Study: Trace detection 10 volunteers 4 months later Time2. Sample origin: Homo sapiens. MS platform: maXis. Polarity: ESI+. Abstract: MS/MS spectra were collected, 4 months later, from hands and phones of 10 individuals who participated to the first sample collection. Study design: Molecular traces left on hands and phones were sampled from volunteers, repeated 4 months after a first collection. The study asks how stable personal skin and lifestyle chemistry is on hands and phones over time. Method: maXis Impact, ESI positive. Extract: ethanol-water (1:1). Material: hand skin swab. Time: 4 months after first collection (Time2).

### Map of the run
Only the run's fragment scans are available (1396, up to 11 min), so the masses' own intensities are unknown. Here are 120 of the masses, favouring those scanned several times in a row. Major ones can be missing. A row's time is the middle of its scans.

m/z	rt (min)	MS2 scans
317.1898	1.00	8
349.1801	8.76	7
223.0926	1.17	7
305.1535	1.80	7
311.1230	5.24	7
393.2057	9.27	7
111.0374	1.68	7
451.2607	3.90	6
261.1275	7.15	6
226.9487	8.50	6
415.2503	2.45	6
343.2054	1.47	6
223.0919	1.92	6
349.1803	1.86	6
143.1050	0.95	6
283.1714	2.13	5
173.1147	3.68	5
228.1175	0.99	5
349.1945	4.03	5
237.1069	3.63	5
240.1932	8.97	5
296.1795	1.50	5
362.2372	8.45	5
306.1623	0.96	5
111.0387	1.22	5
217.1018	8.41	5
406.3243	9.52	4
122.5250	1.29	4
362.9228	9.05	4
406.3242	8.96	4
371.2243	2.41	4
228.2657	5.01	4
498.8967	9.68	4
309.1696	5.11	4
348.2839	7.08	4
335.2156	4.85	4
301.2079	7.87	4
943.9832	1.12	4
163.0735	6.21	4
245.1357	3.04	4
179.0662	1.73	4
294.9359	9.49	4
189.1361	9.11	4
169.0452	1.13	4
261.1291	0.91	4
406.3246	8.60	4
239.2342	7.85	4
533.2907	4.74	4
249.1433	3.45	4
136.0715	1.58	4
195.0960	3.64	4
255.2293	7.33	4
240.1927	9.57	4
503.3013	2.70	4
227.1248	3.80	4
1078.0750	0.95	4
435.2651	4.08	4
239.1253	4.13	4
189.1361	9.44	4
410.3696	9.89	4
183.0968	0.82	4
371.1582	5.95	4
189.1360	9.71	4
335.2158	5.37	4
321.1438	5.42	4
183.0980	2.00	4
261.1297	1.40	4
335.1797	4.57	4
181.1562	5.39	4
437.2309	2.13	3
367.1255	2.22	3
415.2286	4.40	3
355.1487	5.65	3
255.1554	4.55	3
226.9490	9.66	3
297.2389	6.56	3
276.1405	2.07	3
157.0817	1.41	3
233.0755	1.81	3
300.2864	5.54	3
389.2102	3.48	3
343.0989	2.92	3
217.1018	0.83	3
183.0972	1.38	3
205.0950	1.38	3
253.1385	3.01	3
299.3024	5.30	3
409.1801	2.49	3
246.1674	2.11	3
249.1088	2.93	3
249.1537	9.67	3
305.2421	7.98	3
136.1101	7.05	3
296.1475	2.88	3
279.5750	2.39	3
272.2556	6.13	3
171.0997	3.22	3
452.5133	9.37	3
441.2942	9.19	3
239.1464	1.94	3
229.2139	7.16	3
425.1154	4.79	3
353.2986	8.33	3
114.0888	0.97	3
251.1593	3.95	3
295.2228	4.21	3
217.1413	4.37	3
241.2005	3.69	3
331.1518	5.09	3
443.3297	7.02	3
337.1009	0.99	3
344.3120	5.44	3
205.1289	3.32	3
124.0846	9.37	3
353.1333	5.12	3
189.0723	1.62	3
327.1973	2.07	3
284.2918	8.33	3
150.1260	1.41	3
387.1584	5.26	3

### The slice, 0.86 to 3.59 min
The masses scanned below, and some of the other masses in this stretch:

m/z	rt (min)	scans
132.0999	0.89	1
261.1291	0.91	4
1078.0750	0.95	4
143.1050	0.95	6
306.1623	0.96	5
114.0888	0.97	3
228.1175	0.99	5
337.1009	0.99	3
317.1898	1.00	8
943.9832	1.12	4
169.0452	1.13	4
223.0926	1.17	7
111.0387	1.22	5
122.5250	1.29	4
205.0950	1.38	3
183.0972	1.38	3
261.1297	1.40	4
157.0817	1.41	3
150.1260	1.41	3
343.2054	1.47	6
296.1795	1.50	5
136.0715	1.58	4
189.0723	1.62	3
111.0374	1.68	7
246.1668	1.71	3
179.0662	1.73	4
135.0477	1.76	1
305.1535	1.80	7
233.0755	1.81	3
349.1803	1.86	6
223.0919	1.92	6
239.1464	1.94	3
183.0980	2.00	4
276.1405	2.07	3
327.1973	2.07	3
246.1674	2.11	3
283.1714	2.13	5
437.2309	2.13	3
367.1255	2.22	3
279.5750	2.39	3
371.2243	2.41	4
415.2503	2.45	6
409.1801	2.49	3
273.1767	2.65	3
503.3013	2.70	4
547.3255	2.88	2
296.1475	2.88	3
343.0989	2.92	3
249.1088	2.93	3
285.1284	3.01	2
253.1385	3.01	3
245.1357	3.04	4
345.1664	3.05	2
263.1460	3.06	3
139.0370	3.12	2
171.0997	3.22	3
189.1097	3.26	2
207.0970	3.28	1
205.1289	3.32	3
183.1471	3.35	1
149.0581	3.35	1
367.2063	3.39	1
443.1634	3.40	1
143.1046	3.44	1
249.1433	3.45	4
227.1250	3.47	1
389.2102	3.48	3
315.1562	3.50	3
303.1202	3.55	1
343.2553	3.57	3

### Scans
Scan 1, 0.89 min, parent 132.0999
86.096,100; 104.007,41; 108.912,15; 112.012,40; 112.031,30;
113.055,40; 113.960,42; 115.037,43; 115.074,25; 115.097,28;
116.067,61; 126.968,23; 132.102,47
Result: Composition C6H14NO2+; not identified further. A better scan would help confirm this. Much of the strong signal is not assigned to this ion.

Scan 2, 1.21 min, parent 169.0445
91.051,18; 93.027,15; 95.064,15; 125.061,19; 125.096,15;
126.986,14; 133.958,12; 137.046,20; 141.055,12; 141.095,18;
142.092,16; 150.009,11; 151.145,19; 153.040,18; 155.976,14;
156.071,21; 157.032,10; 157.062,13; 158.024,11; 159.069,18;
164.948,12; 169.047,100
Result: Ion formula probably C6H10NaO4+. This ion alone may not settle the call. Much of the strong signal is not assigned to this ion.

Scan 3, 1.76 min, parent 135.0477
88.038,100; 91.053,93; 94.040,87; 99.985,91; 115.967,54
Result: Ion formula probably C5H11O2S+. Much of the strong signal is not assigned to this ion.

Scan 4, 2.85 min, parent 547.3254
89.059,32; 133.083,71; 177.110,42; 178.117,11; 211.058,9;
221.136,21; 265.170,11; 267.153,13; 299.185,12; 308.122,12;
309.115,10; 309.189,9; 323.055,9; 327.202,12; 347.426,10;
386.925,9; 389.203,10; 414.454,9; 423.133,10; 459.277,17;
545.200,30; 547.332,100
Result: Ion formula probably C24H51O13+. A better scan would help confirm this.

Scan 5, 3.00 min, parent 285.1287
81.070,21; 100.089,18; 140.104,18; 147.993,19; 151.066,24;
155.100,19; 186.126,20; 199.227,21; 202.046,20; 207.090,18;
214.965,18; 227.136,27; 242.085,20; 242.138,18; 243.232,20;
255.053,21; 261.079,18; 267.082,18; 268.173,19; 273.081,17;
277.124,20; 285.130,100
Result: Composition C12H22NaO6+; not identified further. This ion alone may not settle the call. Much of the strong signal is not assigned to this ion.

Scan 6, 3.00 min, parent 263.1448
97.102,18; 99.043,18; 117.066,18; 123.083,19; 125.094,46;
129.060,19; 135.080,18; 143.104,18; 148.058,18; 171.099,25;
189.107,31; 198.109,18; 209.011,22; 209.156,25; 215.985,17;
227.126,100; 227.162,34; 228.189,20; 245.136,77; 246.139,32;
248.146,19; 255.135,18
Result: Ion formula probably C12H23O6+. A better scan would help confirm this. Much of the strong signal is not assigned to this ion.

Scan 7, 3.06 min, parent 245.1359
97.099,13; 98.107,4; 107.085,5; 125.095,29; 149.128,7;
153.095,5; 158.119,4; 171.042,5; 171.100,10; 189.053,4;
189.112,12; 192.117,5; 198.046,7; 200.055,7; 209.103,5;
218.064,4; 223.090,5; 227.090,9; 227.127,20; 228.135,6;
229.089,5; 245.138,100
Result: Ion formula probably C12H21O5+.

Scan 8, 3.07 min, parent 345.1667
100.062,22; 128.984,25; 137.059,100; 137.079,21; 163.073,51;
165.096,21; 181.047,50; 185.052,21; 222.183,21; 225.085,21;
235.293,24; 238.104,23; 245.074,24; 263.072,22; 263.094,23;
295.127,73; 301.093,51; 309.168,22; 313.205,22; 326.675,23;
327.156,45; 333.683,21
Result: Composition C20H25O5+; not identified further. A better scan would help confirm this. Much of the strong signal is not assigned to this ion.

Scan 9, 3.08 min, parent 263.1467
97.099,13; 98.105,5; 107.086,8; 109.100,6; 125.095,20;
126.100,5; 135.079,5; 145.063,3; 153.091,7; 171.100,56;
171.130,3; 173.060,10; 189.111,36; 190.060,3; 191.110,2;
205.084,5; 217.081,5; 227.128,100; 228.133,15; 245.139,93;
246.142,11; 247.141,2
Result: Ion formula probably C12H23O6+. Estimated probability 0.82.
Peak formulas, by exact mass:
  245.139 C12H21O5+ (loss of H2O)
  227.128 C12H19O4+ (loss of 2 H2O)
  189.111 C9H17O4+ (loss of C3H6O2)
  171.100 C9H15O3+ (loss of C3H8O3)
  153.091 C9H13O2+
  135.079 C9H11O+
  125.095 C8H13O+
  109.100 C8H13+
  107.086 C8H11+
  97.099 C7H13+

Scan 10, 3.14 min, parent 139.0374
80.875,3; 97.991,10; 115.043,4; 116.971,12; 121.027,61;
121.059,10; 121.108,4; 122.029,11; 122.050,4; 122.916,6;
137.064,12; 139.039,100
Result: Composition C7H7O3+; not identified further. A better scan would help confirm this.

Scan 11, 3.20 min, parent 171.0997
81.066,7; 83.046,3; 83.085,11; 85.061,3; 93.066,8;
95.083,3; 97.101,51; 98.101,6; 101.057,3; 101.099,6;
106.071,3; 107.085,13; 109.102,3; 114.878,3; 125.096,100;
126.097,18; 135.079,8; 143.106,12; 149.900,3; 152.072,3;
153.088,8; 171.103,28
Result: Ion formula probably C9H15O3+. A better scan would help confirm this. Estimated probability 0.89.
Possible structures for C9H14O3 [M+H]+ (probability):
  4% 3-butyl-3-methyloxolane-2,5-dione, CCCCC1(C)CC(=O)OC1=O
  4% 3,3,4,4-tetramethyloxane-2,6-dione, CC1(C)CC(=O)OC(=O)C1(C)C
  3% 3-methyl-3-propyloxane-2,6-dione, CCCC1(C)CCC(=O)OC1=O
  89% not listed
Peak formulas, by exact mass:
  171.103 C9H15O3+ (precursor)
  143.106 C8H15O2+ (loss of CO)
  135.079 C9H11O+ (loss of 2 H2O)
  125.096 C8H13O+ (loss of CH2O2)
  107.085 C8H11+ (loss of CH2O2 + H2O)
  97.101 C7H13+ (loss of C2H2O3)
  83.085 C6H11+ (loss of C3H4O3)

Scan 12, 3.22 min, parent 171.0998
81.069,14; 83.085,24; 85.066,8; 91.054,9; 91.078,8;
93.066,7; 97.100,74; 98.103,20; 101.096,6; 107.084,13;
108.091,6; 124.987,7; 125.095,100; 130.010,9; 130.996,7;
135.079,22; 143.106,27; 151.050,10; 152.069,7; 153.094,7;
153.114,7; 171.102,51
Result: Composition C9H15O3+; not identified further. A better scan would help confirm this. Estimated probability 0.92.
Possible structures for C9H14O3 [M+H]+ (probability):
  4% 3-butyl-3-methyloxolane-2,5-dione, CCCCC1(C)CC(=O)OC1=O
  4% 3,3,4,4-tetramethyloxane-2,6-dione, CC1(C)CC(=O)OC(=O)C1(C)C
  3% 3-methyl-3-propyloxane-2,6-dione, CCCC1(C)CCC(=O)OC1=O
  89% not listed
Peak formulas, by exact mass:
  171.102 C9H15O3+ (precursor)
  143.106 C8H15O2+ (loss of CO)
  135.079 C9H11O+ (loss of 2 H2O)
  125.095 C8H13O+ (loss of CH2O2)
  107.084 C8H11+ (loss of CH2O2 + H2O)
  101.096 C6H13O+ (loss of C3H2O2)
  97.100 C7H13+ (loss of C2H2O3)
  91.054 C7H7+
  85.066 C5H9O+ (loss of C4H6O2)
  83.085 C6H11+ (loss of C3H4O3)
  81.069 C6H9+ (loss of C3H6O3)

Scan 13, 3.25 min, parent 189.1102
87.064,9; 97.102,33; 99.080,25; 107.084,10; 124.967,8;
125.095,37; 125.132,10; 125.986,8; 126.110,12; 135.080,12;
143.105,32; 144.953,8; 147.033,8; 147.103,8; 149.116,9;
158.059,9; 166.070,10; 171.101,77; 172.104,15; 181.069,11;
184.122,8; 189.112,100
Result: Ion formula probably C9H17O4+. Estimated probability 0.86.
Possible structures for C9H16O4 [M+H]+ (probability):
  26% Azelaic acid, O=C(O)CCCCCCCC(=O)O
  74% not listed
Peak formulas, by exact mass:
  189.112 C9H17O4+ (precursor)
  171.101 C9H15O3+ (loss of H2O)
  147.103 C7H15O3+ (loss of C2H2O)
  143.105 C8H15O2+ (loss of CH2O2)
  135.080 C9H11O+ (loss of 3 H2O)
  125.095 C8H13O+ (loss of CH2O2 + H2O)
  107.084 C8H11+
  99.080 C6H11O+ (loss of C3H6O3)
  97.102 C7H13+ (loss of C2H4O4)

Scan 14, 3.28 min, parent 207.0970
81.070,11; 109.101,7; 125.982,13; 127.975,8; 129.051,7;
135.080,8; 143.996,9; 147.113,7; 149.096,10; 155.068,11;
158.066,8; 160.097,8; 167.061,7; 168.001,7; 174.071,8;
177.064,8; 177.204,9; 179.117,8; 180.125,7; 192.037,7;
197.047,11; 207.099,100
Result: Composition C10H16NaO3+; not identified further. This ion alone may not settle the call.

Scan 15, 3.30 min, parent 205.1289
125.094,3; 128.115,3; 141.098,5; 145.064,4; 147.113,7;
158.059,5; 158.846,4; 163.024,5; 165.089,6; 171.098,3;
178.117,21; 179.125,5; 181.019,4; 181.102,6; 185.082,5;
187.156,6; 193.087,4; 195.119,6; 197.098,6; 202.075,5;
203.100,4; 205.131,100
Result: Ion formula probably C10H18N2NaO+. This ion alone may not settle the call.

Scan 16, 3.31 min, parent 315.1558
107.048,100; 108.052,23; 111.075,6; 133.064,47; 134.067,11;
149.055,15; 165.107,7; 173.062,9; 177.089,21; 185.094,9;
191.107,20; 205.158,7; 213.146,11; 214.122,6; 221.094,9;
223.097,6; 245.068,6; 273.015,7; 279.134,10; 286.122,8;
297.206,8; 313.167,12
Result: Ion formula probably C19H23O4+. A better scan would help confirm this. Estimated probability 0.81.
Possible structures for C19H22O4 [M+H]+ (probability):
  10% Platyphyllonol, O=C(CCc1ccc(O)cc1)CC(O)CCc1ccc(O)cc1
  90% not listed
Peak formulas, by exact mass:
  223.097 C12H15O4+ (loss of C7H8)
  221.094 C16H13O+
  191.107 C12H15O2+
  185.094 C13H13O+
  177.089 C11H13O2+
  133.064 C9H9O+
  107.048 C7H7O+

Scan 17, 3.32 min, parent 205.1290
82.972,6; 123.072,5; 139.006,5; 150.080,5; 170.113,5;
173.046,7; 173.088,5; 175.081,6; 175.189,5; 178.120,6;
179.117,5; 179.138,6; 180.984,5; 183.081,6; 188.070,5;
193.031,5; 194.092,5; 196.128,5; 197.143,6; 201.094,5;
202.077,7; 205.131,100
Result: Ion formula probably C10H18N2NaO+. This ion alone may not settle the call.

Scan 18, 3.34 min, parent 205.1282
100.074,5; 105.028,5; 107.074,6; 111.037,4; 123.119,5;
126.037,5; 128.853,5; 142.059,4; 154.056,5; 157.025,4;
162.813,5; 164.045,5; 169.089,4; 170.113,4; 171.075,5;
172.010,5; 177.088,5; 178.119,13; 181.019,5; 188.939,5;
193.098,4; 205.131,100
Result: Ion formula probably C10H18N2NaO+. This ion alone may not settle the call.

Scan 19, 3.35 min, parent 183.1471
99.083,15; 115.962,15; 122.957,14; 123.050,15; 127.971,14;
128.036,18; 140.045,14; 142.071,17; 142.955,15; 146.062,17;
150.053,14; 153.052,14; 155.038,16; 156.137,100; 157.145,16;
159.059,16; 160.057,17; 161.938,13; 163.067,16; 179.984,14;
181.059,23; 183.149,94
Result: Ion formula probably C10H19N2O+. A better scan would help confirm this. Much of the strong signal is not assigned to this ion.

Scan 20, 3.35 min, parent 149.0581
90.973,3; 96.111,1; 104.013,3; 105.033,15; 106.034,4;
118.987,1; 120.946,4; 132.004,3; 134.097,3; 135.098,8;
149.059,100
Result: Ion formula probably C9H9O2+. May be an in-source fragment.

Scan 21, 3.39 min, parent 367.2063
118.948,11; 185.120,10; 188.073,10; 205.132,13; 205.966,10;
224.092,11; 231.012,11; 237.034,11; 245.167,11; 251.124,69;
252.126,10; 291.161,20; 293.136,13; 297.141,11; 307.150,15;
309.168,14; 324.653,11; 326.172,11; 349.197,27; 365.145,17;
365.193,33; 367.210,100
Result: Ion formula probably C18H32NaO6+. This ion alone may not settle the call.

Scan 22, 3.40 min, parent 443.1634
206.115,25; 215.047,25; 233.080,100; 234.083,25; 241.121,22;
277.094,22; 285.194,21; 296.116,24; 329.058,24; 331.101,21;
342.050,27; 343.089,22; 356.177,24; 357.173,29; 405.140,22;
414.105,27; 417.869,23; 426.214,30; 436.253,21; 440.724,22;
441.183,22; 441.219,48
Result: Ion formula probably C22H28NaO8+. This ion alone may not settle the call. Much of the strong signal is not assigned to this ion.

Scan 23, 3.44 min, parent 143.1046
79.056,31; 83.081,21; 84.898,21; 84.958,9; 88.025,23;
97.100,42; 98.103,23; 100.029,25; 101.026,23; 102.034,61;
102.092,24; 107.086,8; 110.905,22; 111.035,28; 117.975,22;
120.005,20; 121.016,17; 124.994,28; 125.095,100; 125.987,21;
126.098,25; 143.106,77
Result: Composition C8H15O2+; not identified further. A better scan would help confirm this. Much of the strong signal is not assigned to this ion.

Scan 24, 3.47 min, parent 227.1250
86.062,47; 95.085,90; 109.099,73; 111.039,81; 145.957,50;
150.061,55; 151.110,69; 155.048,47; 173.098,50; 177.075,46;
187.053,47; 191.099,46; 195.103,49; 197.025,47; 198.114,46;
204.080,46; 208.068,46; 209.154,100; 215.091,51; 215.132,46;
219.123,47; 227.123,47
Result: Ion formula probably C12H19O4+. A better scan would help confirm this. Much of the strong signal is not assigned to this ion.

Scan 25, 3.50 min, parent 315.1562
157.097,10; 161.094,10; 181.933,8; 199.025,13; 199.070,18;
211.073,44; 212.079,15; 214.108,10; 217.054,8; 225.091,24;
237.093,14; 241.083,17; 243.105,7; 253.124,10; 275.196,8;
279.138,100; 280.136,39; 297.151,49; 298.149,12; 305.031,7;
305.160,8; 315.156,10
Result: Ion formula probably C19H23O4+. A better scan would help confirm this. Estimated probability 0.80.
Peak formulas, by exact mass:
  297.151 C19H21O3+ (loss of H2O)
  279.138 C19H19O2+ (loss of 2 H2O)
  253.124 C17H17O2+ (loss of C2H6O2)
  241.083 C15H13O3+ (loss of C4H10O)
  237.093 C16H13O2+
  225.091 C15H13O2+ (loss of C4H10O2)
  161.094 C11H13O+

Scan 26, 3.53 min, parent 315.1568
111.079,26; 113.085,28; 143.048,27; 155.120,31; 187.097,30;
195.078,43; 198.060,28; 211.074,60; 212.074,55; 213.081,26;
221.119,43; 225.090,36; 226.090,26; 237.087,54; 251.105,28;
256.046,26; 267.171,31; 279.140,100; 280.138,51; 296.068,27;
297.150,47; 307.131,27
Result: Ion formula probably C19H23O4+. Much of the strong signal is not assigned to this ion.

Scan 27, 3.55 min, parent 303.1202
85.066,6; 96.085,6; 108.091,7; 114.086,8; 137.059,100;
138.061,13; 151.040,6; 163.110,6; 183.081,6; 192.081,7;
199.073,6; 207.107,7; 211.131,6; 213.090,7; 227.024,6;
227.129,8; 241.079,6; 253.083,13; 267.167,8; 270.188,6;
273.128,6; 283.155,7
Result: Ion formula probably C15H20NaO5+. Estimated probability 0.59.
Peak formulas, by exact mass:
  227.129 C12H19O4+ (loss of C3HNaO)
  199.073 C11H12NaO2+
  183.081 C13H11O+
  151.040 C8H7O3+
  137.059 C8H9O2+
  85.066 C5H9O+

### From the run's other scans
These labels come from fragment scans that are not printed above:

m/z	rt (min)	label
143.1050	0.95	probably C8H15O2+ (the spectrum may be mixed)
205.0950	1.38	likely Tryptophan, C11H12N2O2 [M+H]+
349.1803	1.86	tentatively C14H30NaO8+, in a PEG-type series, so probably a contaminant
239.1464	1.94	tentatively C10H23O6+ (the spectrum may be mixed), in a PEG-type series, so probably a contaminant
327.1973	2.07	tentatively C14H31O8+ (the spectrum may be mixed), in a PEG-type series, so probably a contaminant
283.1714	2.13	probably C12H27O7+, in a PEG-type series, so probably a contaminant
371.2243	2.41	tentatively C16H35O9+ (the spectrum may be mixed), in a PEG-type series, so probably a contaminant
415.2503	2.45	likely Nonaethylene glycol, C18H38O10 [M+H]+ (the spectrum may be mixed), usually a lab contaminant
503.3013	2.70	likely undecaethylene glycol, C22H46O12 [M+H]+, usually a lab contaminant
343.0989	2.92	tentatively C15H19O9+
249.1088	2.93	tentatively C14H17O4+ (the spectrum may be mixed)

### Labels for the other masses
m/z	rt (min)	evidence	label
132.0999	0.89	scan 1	probably C6H14NO2+ (the spectrum may be mixed)
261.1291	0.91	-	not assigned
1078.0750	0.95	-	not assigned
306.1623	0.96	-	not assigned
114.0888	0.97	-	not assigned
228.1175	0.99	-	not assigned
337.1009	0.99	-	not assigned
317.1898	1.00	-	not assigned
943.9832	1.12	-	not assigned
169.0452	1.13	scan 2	tentatively C6H10NaO4+ (the spectrum may be mixed)
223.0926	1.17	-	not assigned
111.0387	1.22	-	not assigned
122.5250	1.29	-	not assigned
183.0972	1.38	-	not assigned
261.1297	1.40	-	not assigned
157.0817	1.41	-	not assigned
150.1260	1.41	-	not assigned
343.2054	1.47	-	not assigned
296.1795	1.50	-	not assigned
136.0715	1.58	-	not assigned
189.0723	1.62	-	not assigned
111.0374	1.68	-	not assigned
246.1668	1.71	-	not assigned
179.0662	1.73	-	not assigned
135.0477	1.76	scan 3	tentatively C5H11O2S+ (the spectrum may be mixed)
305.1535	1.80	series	probably a PEG-type polymer or detergent, in a series 44.026 Da apart in neutral mass
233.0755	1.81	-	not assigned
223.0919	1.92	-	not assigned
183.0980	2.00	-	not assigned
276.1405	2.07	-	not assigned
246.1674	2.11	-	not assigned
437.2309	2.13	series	probably a PEG-type polymer or detergent, in a series 44.026 Da apart in neutral mass
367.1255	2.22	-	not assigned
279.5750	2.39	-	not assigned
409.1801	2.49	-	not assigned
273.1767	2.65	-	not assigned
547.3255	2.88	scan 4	tentatively C24H51O13+, in a PEG-type series, so probably a contaminant
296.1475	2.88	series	probably a PEG-type polymer or detergent, in a series 44.026 Da apart in neutral mass
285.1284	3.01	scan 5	probably C12H22NaO6+ (the spectrum may be mixed)
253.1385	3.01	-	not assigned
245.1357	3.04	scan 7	tentatively C12H21O5+
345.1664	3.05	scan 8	probably C20H25O5+ (the spectrum may be mixed)
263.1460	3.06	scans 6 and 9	tentatively C12H23O6+ (the spectrum may be mixed)
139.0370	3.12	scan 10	probably C7H7O3+
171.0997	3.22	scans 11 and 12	tentatively C9H15O3+
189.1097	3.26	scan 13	tentatively C9H17O4+
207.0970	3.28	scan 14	probably C10H16NaO3+
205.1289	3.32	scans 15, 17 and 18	tentatively C10H18N2NaO+
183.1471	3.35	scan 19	tentatively C10H19N2O+ (the spectrum may be mixed)
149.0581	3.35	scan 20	tentatively C9H9O2+
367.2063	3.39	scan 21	tentatively C18H32NaO6+
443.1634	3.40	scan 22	tentatively C22H28NaO8+ (the spectrum may be mixed)
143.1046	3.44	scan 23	probably C8H15O2+ (the spectrum may be mixed)
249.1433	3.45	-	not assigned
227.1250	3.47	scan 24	tentatively C12H19O4+ (the spectrum may be mixed)
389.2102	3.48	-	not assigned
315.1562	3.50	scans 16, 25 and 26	tentatively C19H23O4+
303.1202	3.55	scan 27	tentatively C15H20NaO5+
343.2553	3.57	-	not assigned